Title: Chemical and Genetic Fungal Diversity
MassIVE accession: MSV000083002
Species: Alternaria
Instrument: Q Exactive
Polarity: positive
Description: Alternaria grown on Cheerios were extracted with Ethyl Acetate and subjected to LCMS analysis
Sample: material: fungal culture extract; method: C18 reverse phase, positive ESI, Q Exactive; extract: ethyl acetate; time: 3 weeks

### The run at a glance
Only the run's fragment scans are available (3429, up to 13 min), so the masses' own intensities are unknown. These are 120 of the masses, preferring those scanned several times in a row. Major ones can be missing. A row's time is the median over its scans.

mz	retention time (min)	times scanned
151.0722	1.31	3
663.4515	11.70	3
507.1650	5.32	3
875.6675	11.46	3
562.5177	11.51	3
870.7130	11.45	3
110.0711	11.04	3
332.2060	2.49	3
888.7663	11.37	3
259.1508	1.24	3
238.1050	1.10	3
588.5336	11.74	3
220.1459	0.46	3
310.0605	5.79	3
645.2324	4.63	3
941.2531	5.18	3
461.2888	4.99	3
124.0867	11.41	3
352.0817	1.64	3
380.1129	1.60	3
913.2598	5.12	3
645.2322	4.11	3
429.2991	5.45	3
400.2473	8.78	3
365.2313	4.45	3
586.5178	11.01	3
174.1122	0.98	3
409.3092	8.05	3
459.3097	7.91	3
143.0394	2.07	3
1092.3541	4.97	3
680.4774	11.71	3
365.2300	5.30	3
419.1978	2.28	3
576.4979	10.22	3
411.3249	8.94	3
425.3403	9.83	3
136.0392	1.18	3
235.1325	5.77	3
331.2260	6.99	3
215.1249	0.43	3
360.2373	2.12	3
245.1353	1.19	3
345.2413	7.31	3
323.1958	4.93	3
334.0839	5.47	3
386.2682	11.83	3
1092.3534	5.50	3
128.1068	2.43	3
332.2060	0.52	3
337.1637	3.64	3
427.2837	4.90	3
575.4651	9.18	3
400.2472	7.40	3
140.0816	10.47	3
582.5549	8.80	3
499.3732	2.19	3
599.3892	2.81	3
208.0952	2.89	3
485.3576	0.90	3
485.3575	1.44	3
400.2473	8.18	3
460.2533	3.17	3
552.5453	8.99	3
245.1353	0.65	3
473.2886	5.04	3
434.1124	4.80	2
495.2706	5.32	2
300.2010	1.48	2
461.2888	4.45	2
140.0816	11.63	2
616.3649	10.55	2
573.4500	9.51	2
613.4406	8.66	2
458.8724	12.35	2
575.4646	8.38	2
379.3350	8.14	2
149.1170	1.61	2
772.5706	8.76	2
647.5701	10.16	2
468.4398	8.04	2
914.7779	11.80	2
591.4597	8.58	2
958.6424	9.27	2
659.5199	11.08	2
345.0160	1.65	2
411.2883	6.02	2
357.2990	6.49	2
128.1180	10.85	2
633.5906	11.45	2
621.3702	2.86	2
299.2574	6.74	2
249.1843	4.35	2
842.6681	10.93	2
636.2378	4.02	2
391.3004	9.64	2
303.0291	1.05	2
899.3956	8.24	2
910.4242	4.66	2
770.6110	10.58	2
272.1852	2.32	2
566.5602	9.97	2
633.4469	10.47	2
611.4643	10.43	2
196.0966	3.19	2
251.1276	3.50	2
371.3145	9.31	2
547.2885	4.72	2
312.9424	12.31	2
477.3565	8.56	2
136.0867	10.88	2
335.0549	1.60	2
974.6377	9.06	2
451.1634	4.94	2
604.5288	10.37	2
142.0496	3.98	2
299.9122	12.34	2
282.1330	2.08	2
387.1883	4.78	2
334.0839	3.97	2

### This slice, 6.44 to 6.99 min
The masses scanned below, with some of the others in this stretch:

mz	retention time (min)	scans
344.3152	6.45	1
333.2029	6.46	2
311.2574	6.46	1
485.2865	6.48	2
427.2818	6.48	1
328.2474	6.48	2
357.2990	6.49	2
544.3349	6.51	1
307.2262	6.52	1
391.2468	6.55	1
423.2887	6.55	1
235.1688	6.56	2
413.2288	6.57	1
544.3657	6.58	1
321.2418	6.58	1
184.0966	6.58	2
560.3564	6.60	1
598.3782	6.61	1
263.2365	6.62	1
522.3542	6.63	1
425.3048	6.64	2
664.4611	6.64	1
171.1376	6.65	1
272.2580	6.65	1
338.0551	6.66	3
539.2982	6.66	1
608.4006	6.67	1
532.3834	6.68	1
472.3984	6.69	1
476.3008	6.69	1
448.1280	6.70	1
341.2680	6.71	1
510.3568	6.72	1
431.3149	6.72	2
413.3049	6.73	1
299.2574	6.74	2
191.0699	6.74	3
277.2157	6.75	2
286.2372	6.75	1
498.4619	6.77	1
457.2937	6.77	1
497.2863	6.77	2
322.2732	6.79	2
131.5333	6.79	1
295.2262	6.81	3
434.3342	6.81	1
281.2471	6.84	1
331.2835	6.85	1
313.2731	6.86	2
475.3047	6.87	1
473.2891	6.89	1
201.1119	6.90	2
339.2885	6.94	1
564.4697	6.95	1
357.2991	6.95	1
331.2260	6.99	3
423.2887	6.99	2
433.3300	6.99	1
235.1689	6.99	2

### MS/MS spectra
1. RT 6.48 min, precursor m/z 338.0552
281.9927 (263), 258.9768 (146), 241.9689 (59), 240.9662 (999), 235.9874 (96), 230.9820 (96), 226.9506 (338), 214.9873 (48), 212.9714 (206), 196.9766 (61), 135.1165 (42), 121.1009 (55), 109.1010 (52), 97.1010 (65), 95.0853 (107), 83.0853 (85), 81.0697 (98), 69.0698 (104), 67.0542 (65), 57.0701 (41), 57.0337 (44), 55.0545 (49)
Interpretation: Reads as inorganic or metal-containing ion. Estimated probability 0.80.

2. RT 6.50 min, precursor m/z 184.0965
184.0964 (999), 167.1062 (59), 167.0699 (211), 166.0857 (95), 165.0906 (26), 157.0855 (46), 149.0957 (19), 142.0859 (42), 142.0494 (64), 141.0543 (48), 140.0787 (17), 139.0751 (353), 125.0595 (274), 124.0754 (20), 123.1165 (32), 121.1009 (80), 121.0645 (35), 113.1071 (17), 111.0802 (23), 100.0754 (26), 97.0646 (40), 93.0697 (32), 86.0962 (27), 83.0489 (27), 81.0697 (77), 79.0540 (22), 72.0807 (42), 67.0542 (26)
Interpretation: Ion C9H14NO3+, likely [M+H]+ of C9H13NO3; structure open. Estimated probability 0.93.
Candidates for C9H13NO3 [M+H]+, with the chance of each: 3-Aipta, CC(=O)C1=C(O)C(C(C)C)NC1=O: 0.20; something else: 0.80
Annotated peaks: 67.0542 C5H7+; 72.0807 C4H10N+; 79.0540 C6H7+; 81.0697 C6H9+; 83.0489 C5H7O+; 86.0962 C5H12N+ (loss of C4H2O3); 93.0697 C7H9+ (loss of C2H5NO3); 97.0646 C6H9O+ (loss of C3H5NO2); 100.0754 C5H10NO+ (loss of C4H4O2); 111.0802 C7H11O+ (loss of C2H3NO2); 121.0645 C8H9O+ (loss of CH5NO2); 124.0754 C7H10NO+ (loss of C2H4O2); 125.0595 C7H9O2+ (loss of C2H5NO); 139.0751 C8H11O2+ (loss of CH3NO); 141.0543 C7H9O3+ (loss of C2H5N); 142.0494 C6H8NO3+ (loss of C3H6); 142.0859 C7H12NO2+ (loss of C2H2O); 157.0855 C8H13O3+ (loss of HCN); 166.0857 C9H12NO2+ (loss of H2O); 167.0699 C9H11O3+ (loss of NH3); 184.0964 C9H14NO3+ precursor

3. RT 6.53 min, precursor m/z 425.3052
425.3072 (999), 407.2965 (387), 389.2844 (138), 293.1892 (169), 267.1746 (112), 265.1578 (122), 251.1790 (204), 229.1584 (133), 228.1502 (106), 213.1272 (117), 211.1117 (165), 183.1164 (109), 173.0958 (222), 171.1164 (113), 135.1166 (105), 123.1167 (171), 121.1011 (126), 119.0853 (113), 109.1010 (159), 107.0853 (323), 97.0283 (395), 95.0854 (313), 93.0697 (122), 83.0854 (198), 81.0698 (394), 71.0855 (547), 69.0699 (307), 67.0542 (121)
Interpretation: Precursor loses 2 H2O to 389.2844. Tentative formulas, best first: C28H41O3+, score 0.86. Assuming C28H41O3+: assigned product ions: 389.2844 C28H37O+, 293.1892 C21H25O+, 267.1746 C19H23O+, 265.1578 C19H21O+, 251.1790 C19H23+, 229.1584 C16H21O+, 213.1272 C15H17O+, 211.1117 C15H15O+, 183.1164 C14H15+, 173.0958 C12H13O+, 171.1164 C13H15+, 135.1166 C10H15+, 123.1167 C9H15+, 119.0853 C9H11+, 109.1010 C8H13+, 107.0853 C8H11+, 97.0283 C5H5O2+, 95.0854 C7H11+, 93.0697 C7H9+, 83.0854 C6H11+, 81.0698 C6H9+, 71.0855 C5H11+, 69.0699 C5H9+, 67.0542 C5H7+. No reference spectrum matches. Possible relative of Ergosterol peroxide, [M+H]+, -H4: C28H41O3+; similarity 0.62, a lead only.

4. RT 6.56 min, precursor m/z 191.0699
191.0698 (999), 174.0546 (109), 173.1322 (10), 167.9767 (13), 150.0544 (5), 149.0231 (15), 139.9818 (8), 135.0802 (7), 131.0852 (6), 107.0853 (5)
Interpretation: Reads as calcium adduct ion (CaC5H15N2O3+). Estimated probability 0.57.

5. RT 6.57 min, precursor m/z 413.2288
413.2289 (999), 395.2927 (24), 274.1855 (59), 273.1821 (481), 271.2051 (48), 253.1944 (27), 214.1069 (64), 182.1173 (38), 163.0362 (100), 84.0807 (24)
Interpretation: Ion C23H34NaO5+, likely [M+Na]+ of C23H34O5; structure open. Estimated probability 0.92.
Candidates for C23H34O5 [M+Na]+, with the chance of each: Tricycloalternarene D, CC(=O)COC(C)CCCC(C)C1=CCC2(C)OC3=C(CC12)C(=O)C(O)CC3: 0.42; CC(=O)OCC(C)CCCC(C)C1=CCC2(C)OC3=C(CC12)C(=O)C(O)CC3: 0.10; something else: 0.48
Annotated peaks: 163.0362 C7H8NaO3+; 253.1944 C19H25+; 271.2051 C19H27O+; 273.1821 C16H26NaO2+; 413.2289 C23H34NaO5+ precursor

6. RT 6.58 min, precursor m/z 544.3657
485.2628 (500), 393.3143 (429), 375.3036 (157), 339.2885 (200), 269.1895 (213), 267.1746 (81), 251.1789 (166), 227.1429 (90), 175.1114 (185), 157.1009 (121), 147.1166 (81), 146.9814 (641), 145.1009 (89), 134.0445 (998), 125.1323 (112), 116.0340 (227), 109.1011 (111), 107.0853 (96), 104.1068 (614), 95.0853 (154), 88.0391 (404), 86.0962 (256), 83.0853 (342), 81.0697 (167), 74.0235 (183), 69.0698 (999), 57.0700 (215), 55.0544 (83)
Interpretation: Small ions: 157.1009 C12H13+, 147.1166 C11H15+, 145.1009 C11H13+, 125.1323 C9H17+, 116.0340 C4H6NO3+, 109.1011 C8H13+, 107.0853 C8H11+, 104.1068 C5H14NO+, 95.0853 C7H11+, 88.0391 C3H6NO2+, 86.0962 C5H12N+, 83.0853 C6H11+, 81.0697 C6H9+, 74.0235 C2H4NO2+, 69.0698 C5H9+, 57.0700 C4H9+, 55.0544 C4H7+. Commonly read as 104.1068 (choline), 86.0962 (leucine or isoleucine immonium), though other structures fit. No confident formula. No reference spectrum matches.

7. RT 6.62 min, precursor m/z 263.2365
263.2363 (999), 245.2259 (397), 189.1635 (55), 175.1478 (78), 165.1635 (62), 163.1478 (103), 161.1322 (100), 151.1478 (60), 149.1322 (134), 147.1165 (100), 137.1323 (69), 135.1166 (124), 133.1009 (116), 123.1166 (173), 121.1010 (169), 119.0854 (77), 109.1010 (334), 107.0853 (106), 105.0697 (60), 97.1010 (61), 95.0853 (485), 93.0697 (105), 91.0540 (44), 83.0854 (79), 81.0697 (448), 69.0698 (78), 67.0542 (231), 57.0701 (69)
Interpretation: Composition C18H31O+; not identified further. Estimated probability 1.00. Class: Fatty Acyls.
Annotated peaks: 57.0701 C4H9+; 67.0542 C5H7+; 69.0698 C5H9+; 81.0697 C6H9+; 83.0854 C6H11+; 91.0540 C7H7+; 93.0697 C7H9+; 95.0853 C7H11+; 97.1010 C7H13+; 105.0697 C8H9+; 107.0853 C8H11+; 109.1010 C8H13+; 119.0854 C9H11+; 123.1166 C9H15+; 133.1009 C10H13+; 135.1166 C10H15+; 137.1323 C10H17+; 147.1165 C11H15+; 149.1322 C11H17+; 151.1478 C11H19+; 161.1322 C12H17+; 163.1478 C12H19+; 165.1635 C12H21+ (loss of C6H10O); 175.1478 C13H19+ (loss of C5H12O); 189.1635 C14H21+ (loss of C4H10O); 245.2259 C18H29+ (loss of H2O); 263.2363 C18H31O+ precursor

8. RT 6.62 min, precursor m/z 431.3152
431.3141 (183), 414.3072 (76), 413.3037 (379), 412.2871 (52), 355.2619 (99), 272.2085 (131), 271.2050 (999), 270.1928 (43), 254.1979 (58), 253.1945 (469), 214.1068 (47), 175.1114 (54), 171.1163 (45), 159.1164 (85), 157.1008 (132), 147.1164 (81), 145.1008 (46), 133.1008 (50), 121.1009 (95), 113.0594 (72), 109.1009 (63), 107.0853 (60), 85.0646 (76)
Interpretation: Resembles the [M+H]+ spectrum of diosgenin (CC1CCC2(OC1)OC1CC3C4CC=C5CC(O)CCC5(C)C4CCC3(C)C1C2C, m/z 415.3207); the precursor differs by +O. Likely C27H42O4, observed as [M+H]+. Treat the relationship as a lead only.
Annotated peaks: 107.0853 C8H11+; 109.1009 C8H13+; 133.1008 C10H13+; 145.1008 C11H13+; 147.1164 C11H15+; 157.1008 C12H13+; 159.1164 C12H15+; 171.1163 C13H15+; 175.1114 C12H15O+; 253.1945 C19H25+; 271.2050 C19H27O+; 431.3141 C27H43O4+ precursor

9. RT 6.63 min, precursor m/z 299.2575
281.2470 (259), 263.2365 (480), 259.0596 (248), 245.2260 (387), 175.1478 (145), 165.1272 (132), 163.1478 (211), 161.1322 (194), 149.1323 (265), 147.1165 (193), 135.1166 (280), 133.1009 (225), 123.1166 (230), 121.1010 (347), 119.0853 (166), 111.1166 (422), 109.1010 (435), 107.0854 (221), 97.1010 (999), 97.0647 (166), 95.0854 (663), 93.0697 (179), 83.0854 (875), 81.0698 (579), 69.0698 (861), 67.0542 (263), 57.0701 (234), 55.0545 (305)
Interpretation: Composition C18H35O3+; not identified further. Estimated probability 1.00.
Annotated peaks: 55.0545 C4H7+; 57.0701 C4H9+; 67.0542 C5H7+; 69.0698 C5H9+; 81.0698 C6H9+; 83.0854 C6H11+; 93.0697 C7H9+; 95.0854 C7H11+; 97.0647 C6H9O+; 97.1010 C7H13+; 107.0854 C8H11+; 109.1010 C8H13+; 111.1166 C8H15+; 119.0853 C9H11+; 123.1166 C9H15+; 133.1009 C10H13+; 135.1166 C10H15+; 147.1165 C11H15+; 149.1323 C11H17+; 161.1322 C12H17+; 163.1478 C12H19+; 245.2260 C18H29+ (loss of 3 H2O); 263.2365 C18H31O+ (loss of 2 H2O); 281.2470 C18H33O2+ (loss of H2O)

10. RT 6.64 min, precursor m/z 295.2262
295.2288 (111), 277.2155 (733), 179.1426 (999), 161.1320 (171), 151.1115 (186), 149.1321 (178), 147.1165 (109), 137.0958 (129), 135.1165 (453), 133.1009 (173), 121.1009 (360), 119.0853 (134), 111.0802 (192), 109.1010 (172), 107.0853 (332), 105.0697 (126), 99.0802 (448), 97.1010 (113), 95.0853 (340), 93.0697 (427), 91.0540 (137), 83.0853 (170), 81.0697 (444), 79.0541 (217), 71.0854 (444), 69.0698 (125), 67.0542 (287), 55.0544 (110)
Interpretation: [M+H]+ of FA 18:3;O, C18H30O3; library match, given at the level the spectrum supports. Only the carbons, unsaturation and extra oxygens of the chain are known. Compound class: fatty acid.
Annotated peaks: 55.0544 C4H7+; 67.0542 C5H7+; 69.0698 C5H9+; 71.0854 C5H11+; 79.0541 C6H7+; 81.0697 C6H9+; 83.0853 C6H11+; 91.0540 C7H7+; 93.0697 C7H9+; 95.0853 C7H11+; 97.1010 C7H13+; 99.0802 C6H11O+; 105.0697 C8H9+; 107.0853 C8H11+; 109.1010 C8H13+; 119.0853 C9H11+; 133.1009 C10H13+; 135.1165 C10H15+; 137.0958 C9H13O+; 147.1165 C11H15+; 149.1321 C11H17+; 151.1115 C10H15O+; 161.1320 C12H17+; 179.1426 C12H19O+; 277.2155 C18H29O2+ (loss of H2O); 295.2288 C18H31O3+ precursor

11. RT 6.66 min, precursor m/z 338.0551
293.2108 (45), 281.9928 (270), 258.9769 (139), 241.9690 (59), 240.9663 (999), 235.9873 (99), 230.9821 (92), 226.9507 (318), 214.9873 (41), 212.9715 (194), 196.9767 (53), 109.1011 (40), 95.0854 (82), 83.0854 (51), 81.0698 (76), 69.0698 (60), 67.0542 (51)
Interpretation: Reads as inorganic or metal-containing ion. This scan alone may not settle the call. Estimated probability 0.78.

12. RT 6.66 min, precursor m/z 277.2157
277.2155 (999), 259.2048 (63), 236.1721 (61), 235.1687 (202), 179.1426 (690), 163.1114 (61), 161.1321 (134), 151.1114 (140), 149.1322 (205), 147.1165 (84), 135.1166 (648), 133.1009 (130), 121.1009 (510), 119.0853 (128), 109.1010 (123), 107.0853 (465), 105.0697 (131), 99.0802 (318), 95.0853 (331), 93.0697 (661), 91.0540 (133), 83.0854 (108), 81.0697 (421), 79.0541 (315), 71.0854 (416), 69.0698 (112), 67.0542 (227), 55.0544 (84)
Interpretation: Composition C18H29O2+; not identified further. May be an in-source fragment. Estimated probability 1.00.
Annotated peaks: 55.0544 C4H7+; 67.0542 C5H7+; 69.0698 C5H9+; 71.0854 C5H11+; 79.0541 C6H7+; 81.0697 C6H9+; 83.0854 C6H11+; 91.0540 C7H7+; 93.0697 C7H9+; 95.0853 C7H11+; 99.0802 C6H11O+; 105.0697 C8H9+; 107.0853 C8H11+; 109.1010 C8H13+; 119.0853 C9H11+; 133.1009 C10H13+; 135.1166 C10H15+; 147.1165 C11H15+; 149.1322 C11H17+; 151.1114 C10H15O+; 161.1321 C12H17+; 163.1114 C11H15O+; 179.1426 C12H19O+ (loss of C6H10O); 235.1687 C15H23O2+ (loss of C3H6); 259.2048 C18H27O+ (loss of H2O); 277.2155 C18H29O2+ precursor

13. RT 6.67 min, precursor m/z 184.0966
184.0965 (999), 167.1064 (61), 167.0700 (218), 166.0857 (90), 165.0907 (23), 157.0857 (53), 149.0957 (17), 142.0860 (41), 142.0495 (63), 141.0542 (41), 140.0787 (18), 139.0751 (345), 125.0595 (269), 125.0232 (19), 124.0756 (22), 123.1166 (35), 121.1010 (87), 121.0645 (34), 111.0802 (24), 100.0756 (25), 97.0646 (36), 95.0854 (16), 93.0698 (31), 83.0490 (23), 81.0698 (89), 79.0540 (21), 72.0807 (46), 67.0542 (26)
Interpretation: Composition C9H14NO3+; not identified further. Estimated probability 1.00.
Annotated peaks: 67.0542 C5H7+; 72.0807 C4H10N+; 79.0540 C6H7+; 81.0698 C6H9+; 83.0490 C5H7O+; 93.0698 C7H9+ (loss of C2H5NO3); 95.0854 C7H11+ (loss of C2H3NO3); 97.0646 C6H9O+ (loss of C3H5NO2); 100.0756 C5H10NO+ (loss of C4H4O2); 111.0802 C7H11O+ (loss of C2H3NO2); 121.0645 C8H9O+ (loss of CH5NO2); 124.0756 C7H10NO+ (loss of C2H4O2); 125.0232 C6H5O3+ (loss of C3H9N); 125.0595 C7H9O2+ (loss of C2H5NO); 139.0751 C8H11O2+ (loss of CH3NO); 141.0542 C7H9O3+ (loss of C2H5N); 142.0495 C6H8NO3+ (loss of C3H6); 142.0860 C7H12NO2+ (loss of C2H2O); 157.0857 C8H13O3+ (loss of HCN); 166.0857 C9H12NO2+ (loss of H2O); 167.0700 C9H11O3+ (loss of NH3); 184.0965 C9H14NO3+ precursor

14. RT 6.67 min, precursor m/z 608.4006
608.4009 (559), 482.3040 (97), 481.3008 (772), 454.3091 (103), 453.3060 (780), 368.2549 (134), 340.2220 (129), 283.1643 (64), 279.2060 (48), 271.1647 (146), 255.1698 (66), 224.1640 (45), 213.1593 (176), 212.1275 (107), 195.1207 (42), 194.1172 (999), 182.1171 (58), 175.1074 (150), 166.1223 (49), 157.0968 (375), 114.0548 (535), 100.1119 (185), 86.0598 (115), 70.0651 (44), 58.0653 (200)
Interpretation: Ion C31H54N5O7+, likely [M+H]+ of C31H53N5O7; structure open. Estimated probability 1.00. Class: Peptidomimetics.
Candidates for C31H53N5O7 [M+H]+, with the chance of each: CCC(C)C1NC(=O)C2CCCN2C(=O)C(C(C)CC)OC(=O)CCNC(=O)C(C)N(C)C(=O)C(C(C)CC)N(C)C1=O: 0.07; CCC(C)C1N=C(O)C2CCCN2C(=O)C(CC(C)C)OC(=O)CCN=C(O)C(C)N(C)C(=O)C(C(C)CC)N(C)C1=O: 0.06; something else: 0.87
Annotated peaks: 58.0653 C3H8N+; 70.0651 C4H8N+; 86.0598 C4H8NO+; 100.1119 C6H14N+; 114.0548 C5H8NO2+; 157.0968 C7H13N2O2+; 166.1223 C10H16NO+; 175.1074 C7H15N2O3+; 182.1171 C10H16NO2+; 194.1172 C11H16NO2+; 212.1275 C11H18NO3+; 213.1593 C11H21N2O2+; 224.1640 C13H22NO2+; 255.1698 C13H23N2O3+; 271.1647 C13H23N2O4+; 279.2060 C16H27N2O2+; 283.1643 C14H23N2O4+; 340.2220 C17H30N3O4+; 453.3060 C23H41N4O5+; 481.3008 C24H41N4O6+; 608.4009 C31H54N5O7+ precursor

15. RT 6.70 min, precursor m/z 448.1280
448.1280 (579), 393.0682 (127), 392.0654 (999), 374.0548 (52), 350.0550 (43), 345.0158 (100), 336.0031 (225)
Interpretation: Reads as metal adduct ion. Estimated probability 0.50.

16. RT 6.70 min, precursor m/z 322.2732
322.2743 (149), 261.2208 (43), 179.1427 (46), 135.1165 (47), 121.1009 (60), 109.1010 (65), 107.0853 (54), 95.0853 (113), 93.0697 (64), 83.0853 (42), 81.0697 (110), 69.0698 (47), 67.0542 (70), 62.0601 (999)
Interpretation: A weak lead: NAE 18:3, C20H35NO2, [M+H]+. Estimated probability 0.97.
Annotated peaks: 62.0601 C2H8NO+; 67.0542 C5H7+; 69.0698 C5H9+; 81.0697 C6H9+; 83.0853 C6H11+; 93.0697 C7H9+; 95.0853 C7H11+; 107.0853 C8H11+; 109.1010 C8H13+; 135.1165 C10H15+; 179.1427 C12H19O+; 261.2208 C18H29O+ (loss of C2H7NO); 322.2743 C20H36NO2+ precursor

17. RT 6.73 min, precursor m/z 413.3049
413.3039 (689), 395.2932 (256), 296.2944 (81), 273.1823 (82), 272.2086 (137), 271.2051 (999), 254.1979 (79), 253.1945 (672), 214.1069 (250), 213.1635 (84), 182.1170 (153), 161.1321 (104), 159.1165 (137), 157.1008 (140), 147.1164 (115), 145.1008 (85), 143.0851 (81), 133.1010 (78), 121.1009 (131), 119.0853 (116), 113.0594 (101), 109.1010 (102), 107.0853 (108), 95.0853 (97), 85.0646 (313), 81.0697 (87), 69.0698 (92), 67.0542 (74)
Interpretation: Composition C27H41O3+; not identified further. Estimated probability 0.99. Class: Steroids and steroid derivatives.
Annotated peaks: 67.0542 C5H7+; 69.0698 C5H9+; 81.0697 C6H9+; 85.0646 C5H9O+; 95.0853 C7H11+; 107.0853 C8H11+; 109.1010 C8H13+; 113.0594 C6H9O2+; 119.0853 C9H11+; 133.1010 C10H13+; 143.0851 C11H11+; 145.1008 C11H13+; 147.1164 C11H15+; 157.1008 C12H13+; 159.1165 C12H15+; 161.1321 C12H17+; 213.1635 C16H21+; 253.1945 C19H25+; 271.2051 C19H27O+; 395.2932 C27H39O2+ (loss of H2O); 413.3039 C27H41O3+ precursor

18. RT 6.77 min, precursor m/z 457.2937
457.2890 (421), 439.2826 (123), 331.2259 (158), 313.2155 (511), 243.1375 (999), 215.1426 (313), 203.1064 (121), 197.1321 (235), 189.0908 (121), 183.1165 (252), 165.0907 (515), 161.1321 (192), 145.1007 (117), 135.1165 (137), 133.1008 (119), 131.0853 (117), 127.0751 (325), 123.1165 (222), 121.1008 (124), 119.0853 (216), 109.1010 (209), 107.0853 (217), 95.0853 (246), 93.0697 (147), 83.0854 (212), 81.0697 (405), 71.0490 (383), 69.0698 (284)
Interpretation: Composition C28H41O5+; not identified further. Estimated probability 0.99.
Annotated peaks: 69.0698 C5H9+; 71.0490 C4H7O+; 81.0697 C6H9+; 83.0854 C6H11+; 93.0697 C7H9+; 95.0853 C7H11+; 107.0853 C8H11+; 109.1010 C8H13+; 119.0853 C9H11+; 123.1165 C9H15+; 127.0751 C7H11O2+; 131.0853 C10H11+; 133.1008 C10H13+; 135.1165 C10H15+; 145.1007 C11H13+; 161.1321 C12H17+; 165.0907 C10H13O2+; 183.1165 C14H15+; 189.0908 C12H13O2+; 197.1321 C15H17+; 203.1064 C13H15O2+; 215.1426 C15H19O+; 243.1375 C16H19O2+; 313.2155 C21H29O2+; 331.2259 C21H31O3+; 439.2826 C28H39O4+ (loss of H2O); 457.2890 C28H41O5+ precursor

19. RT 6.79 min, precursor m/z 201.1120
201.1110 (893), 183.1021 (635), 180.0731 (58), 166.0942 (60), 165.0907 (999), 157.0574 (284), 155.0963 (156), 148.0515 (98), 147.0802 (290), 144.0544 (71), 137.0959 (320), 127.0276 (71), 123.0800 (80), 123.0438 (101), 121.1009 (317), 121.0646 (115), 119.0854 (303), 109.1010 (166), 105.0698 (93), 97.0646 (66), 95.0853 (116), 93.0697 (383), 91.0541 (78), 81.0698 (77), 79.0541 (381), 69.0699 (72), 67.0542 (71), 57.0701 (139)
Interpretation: Composition C10H17O4+; not identified further. Estimated probability 1.00.
Annotated peaks: 57.0701 C4H9+; 67.0542 C5H7+; 69.0699 C5H9+; 79.0541 C6H7+; 81.0698 C6H9+; 91.0541 C7H7+; 93.0697 C7H9+; 95.0853 C7H11+; 97.0646 C6H9O+; 105.0698 C8H9+; 109.1010 C8H13+ (loss of C2H4O4); 119.0854 C9H11+; 121.0646 C8H9O+; 123.0438 C7H7O2+; 123.0800 C8H11O+ (loss of C2H6O3); 137.0959 C9H13O+ (loss of CH2O2 + H2O); 147.0802 C10H11O+ (loss of 3 H2O); 165.0907 C10H13O2+ (loss of 2 H2O); 183.1021 C10H15O3+ (loss of H2O); 201.1110 C10H17O4+ precursor

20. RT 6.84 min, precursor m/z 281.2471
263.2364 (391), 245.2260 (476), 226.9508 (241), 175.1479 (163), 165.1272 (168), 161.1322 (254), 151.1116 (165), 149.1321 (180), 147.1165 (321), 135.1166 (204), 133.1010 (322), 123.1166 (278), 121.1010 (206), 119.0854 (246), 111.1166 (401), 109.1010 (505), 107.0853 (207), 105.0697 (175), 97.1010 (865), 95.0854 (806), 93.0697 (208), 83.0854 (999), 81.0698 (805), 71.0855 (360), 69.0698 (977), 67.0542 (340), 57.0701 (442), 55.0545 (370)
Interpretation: Composition C18H33O2+; not identified further. Estimated probability 1.00. Class: Fatty Acyls.
Annotated peaks: 55.0545 C4H7+; 57.0701 C4H9+; 67.0542 C5H7+; 69.0698 C5H9+; 71.0855 C5H11+; 81.0698 C6H9+; 83.0854 C6H11+; 93.0697 C7H9+; 95.0854 C7H11+; 97.1010 C7H13+; 105.0697 C8H9+; 107.0853 C8H11+; 109.1010 C8H13+; 111.1166 C8H15+; 119.0854 C9H11+; 123.1166 C9H15+; 133.1010 C10H13+; 135.1166 C10H15+; 147.1165 C11H15+; 149.1321 C11H17+; 151.1116 C10H15O+; 165.1272 C11H17O+; 245.2260 C18H29+ (loss of 2 H2O); 263.2364 C18H31O+ (loss of H2O)

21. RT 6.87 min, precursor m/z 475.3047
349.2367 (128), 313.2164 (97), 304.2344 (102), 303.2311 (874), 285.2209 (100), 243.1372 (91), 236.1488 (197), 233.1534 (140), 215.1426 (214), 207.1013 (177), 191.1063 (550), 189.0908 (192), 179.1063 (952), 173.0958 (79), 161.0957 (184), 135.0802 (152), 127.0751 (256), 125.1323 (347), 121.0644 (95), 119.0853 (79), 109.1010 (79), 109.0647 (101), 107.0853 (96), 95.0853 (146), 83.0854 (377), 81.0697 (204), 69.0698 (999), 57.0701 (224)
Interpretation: Composition C28H43O6+; not identified further. Estimated probability 0.94. Class: Prenol lipids.
Annotated peaks: 57.0701 C4H9+; 69.0698 C5H9+; 81.0697 C6H9+; 83.0854 C6H11+; 95.0853 C7H11+; 107.0853 C8H11+; 109.0647 C7H9O+; 109.1010 C8H13+; 119.0853 C9H11+; 121.0644 C8H9O+; 125.1323 C9H17+; 127.0751 C7H11O2+; 135.0802 C9H11O+; 161.0957 C11H13O+; 173.0958 C12H13O+; 179.1063 C11H15O2+; 189.0908 C12H13O2+; 191.1063 C12H15O2+; 207.1013 C12H15O3+; 215.1426 C15H19O+; 233.1534 C15H21O2+; 243.1372 C16H19O2+; 285.2209 C20H29O+; 303.2311 C20H31O2+; 313.2164 C21H29O2+; 349.2367 C21H33O4+

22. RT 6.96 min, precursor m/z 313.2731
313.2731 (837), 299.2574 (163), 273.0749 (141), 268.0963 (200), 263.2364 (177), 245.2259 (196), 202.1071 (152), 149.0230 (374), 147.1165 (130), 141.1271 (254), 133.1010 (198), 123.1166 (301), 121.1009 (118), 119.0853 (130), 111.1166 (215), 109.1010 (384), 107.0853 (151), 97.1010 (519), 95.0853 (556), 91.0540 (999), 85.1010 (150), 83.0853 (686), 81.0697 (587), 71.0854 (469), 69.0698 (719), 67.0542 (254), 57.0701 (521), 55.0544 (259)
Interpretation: Composition C19H37O3+; not identified further. Estimated probability 1.00. Class: Fatty Acyls.
Annotated peaks: 55.0544 C4H7+; 57.0701 C4H9+; 67.0542 C5H7+; 69.0698 C5H9+; 71.0854 C5H11+; 81.0697 C6H9+; 83.0853 C6H11+; 85.1010 C6H13+; 91.0540 C7H7+; 95.0853 C7H11+; 97.1010 C7H13+; 107.0853 C8H11+; 109.1010 C8H13+; 111.1166 C8H15+; 119.0853 C9H11+; 123.1166 C9H15+; 133.1010 C10H13+; 141.1271 C9H17O+; 147.1165 C11H15+; 245.2259 C18H29+; 263.2364 C18H31O+; 299.2574 C18H35O3+ (loss of CH2); 313.2731 C19H37O3+ precursor

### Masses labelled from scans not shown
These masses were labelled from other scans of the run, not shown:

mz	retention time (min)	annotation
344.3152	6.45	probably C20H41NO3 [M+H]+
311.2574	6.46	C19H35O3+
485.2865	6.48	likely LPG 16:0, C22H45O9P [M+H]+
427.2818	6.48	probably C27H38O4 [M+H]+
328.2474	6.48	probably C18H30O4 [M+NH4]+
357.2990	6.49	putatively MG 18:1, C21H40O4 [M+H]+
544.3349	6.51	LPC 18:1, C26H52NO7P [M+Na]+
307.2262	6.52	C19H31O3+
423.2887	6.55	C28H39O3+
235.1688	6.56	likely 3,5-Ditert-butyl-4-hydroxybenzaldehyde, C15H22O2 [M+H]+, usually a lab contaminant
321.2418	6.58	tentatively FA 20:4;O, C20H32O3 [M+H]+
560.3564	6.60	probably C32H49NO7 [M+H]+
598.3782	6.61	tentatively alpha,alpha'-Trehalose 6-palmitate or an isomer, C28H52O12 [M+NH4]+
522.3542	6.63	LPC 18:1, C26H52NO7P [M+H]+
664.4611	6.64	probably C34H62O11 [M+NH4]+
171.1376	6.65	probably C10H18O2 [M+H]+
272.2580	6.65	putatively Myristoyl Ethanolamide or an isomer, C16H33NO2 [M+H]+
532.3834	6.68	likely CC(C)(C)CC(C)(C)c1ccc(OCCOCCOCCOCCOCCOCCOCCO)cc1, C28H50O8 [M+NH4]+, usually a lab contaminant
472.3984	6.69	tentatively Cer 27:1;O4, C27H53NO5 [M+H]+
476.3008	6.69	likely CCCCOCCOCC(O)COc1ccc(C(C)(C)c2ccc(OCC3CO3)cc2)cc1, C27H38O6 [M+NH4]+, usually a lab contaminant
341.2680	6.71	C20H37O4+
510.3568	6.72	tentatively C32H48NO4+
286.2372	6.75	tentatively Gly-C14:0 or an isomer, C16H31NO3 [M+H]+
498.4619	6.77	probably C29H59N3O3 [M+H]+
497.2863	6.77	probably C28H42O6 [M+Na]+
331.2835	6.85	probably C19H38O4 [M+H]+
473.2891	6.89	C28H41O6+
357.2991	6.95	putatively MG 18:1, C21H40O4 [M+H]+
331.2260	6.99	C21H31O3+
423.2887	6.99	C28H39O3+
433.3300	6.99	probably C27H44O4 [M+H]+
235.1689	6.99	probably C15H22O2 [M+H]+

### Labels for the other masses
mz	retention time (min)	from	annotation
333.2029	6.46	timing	probably [M+Na]+ of the molecule that gives 328.2474 (C18H30O4)
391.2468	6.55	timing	probably [M+H]+ of the molecule that gives 413.2288 (C23H34O5)
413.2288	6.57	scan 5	probably C23H34O5 [M+Na]+
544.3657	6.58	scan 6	unlabelled
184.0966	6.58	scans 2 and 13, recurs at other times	probably C9H13NO3 [M+H]+ (perhaps background, or a peak's tail)
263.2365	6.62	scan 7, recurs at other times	C18H31O+ (perhaps background, or a peak's tail)
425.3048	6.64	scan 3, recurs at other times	unlabelled (perhaps background, or a peak's tail)
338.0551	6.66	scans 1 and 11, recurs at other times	probably an inorganic or metal-containing ion (perhaps background, or a peak's tail)
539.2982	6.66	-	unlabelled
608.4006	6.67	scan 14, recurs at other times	probably C31H53N5O7 [M+H]+ (perhaps background, or a peak's tail)
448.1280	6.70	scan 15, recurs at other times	probably a metal adduct ion (perhaps background, or a peak's tail)
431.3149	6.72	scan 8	probably C27H42O4 [M+H]+
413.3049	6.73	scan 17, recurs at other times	C27H41O3+ (perhaps background, or a peak's tail)
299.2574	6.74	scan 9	C18H35O3+
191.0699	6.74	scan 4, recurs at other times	probably a calcium adduct ion (perhaps background, or a peak's tail)
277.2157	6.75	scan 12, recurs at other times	C18H29O2+ (perhaps background, or a peak's tail)
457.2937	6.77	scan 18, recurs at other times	C28H41O5+ (perhaps background, or a peak's tail)
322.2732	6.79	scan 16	tentatively NAE 18:3, C20H35NO2 [M+H]+
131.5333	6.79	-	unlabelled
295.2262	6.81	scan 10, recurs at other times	putatively FA 18:3;O, C18H30O3 [M+H]+ (perhaps background, or a peak's tail)
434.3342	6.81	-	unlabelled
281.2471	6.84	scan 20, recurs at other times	C18H33O2+ (perhaps background, or a peak's tail)
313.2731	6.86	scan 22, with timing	probably [M+H-H2O]+ of the molecule that gives 331.2835 (C19H38O4)
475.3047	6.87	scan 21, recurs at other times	C28H43O6+ (perhaps background, or a peak's tail)
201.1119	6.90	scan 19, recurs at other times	C10H17O4+ (perhaps background, or a peak's tail)
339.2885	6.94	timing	probably [M+H-H2O]+ of the molecule that gives 357.2991 (putatively MG 18:1)
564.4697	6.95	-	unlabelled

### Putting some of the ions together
- At 6.48 min, 2 masses probably come from one molecule, C18H30O4: 328.2474 [M+NH4]+ and 333.2029 [M+Na]+.
- At 6.57 min, 2 masses probably come from one molecule, C23H34O5: 413.2288 [M+Na]+ and 391.2468 [M+H]+.
- At 6.85 min, 2 masses probably come from one molecule, C19H38O4: 331.2835 [M+H]+ and 313.2731 [M+H-H2O]+.
- At 6.95 min, 2 masses probably come from one molecule, putatively MG 18:1 (C21H40O4): 357.2991 [M+H]+ and 339.2885 [M+H-H2O]+.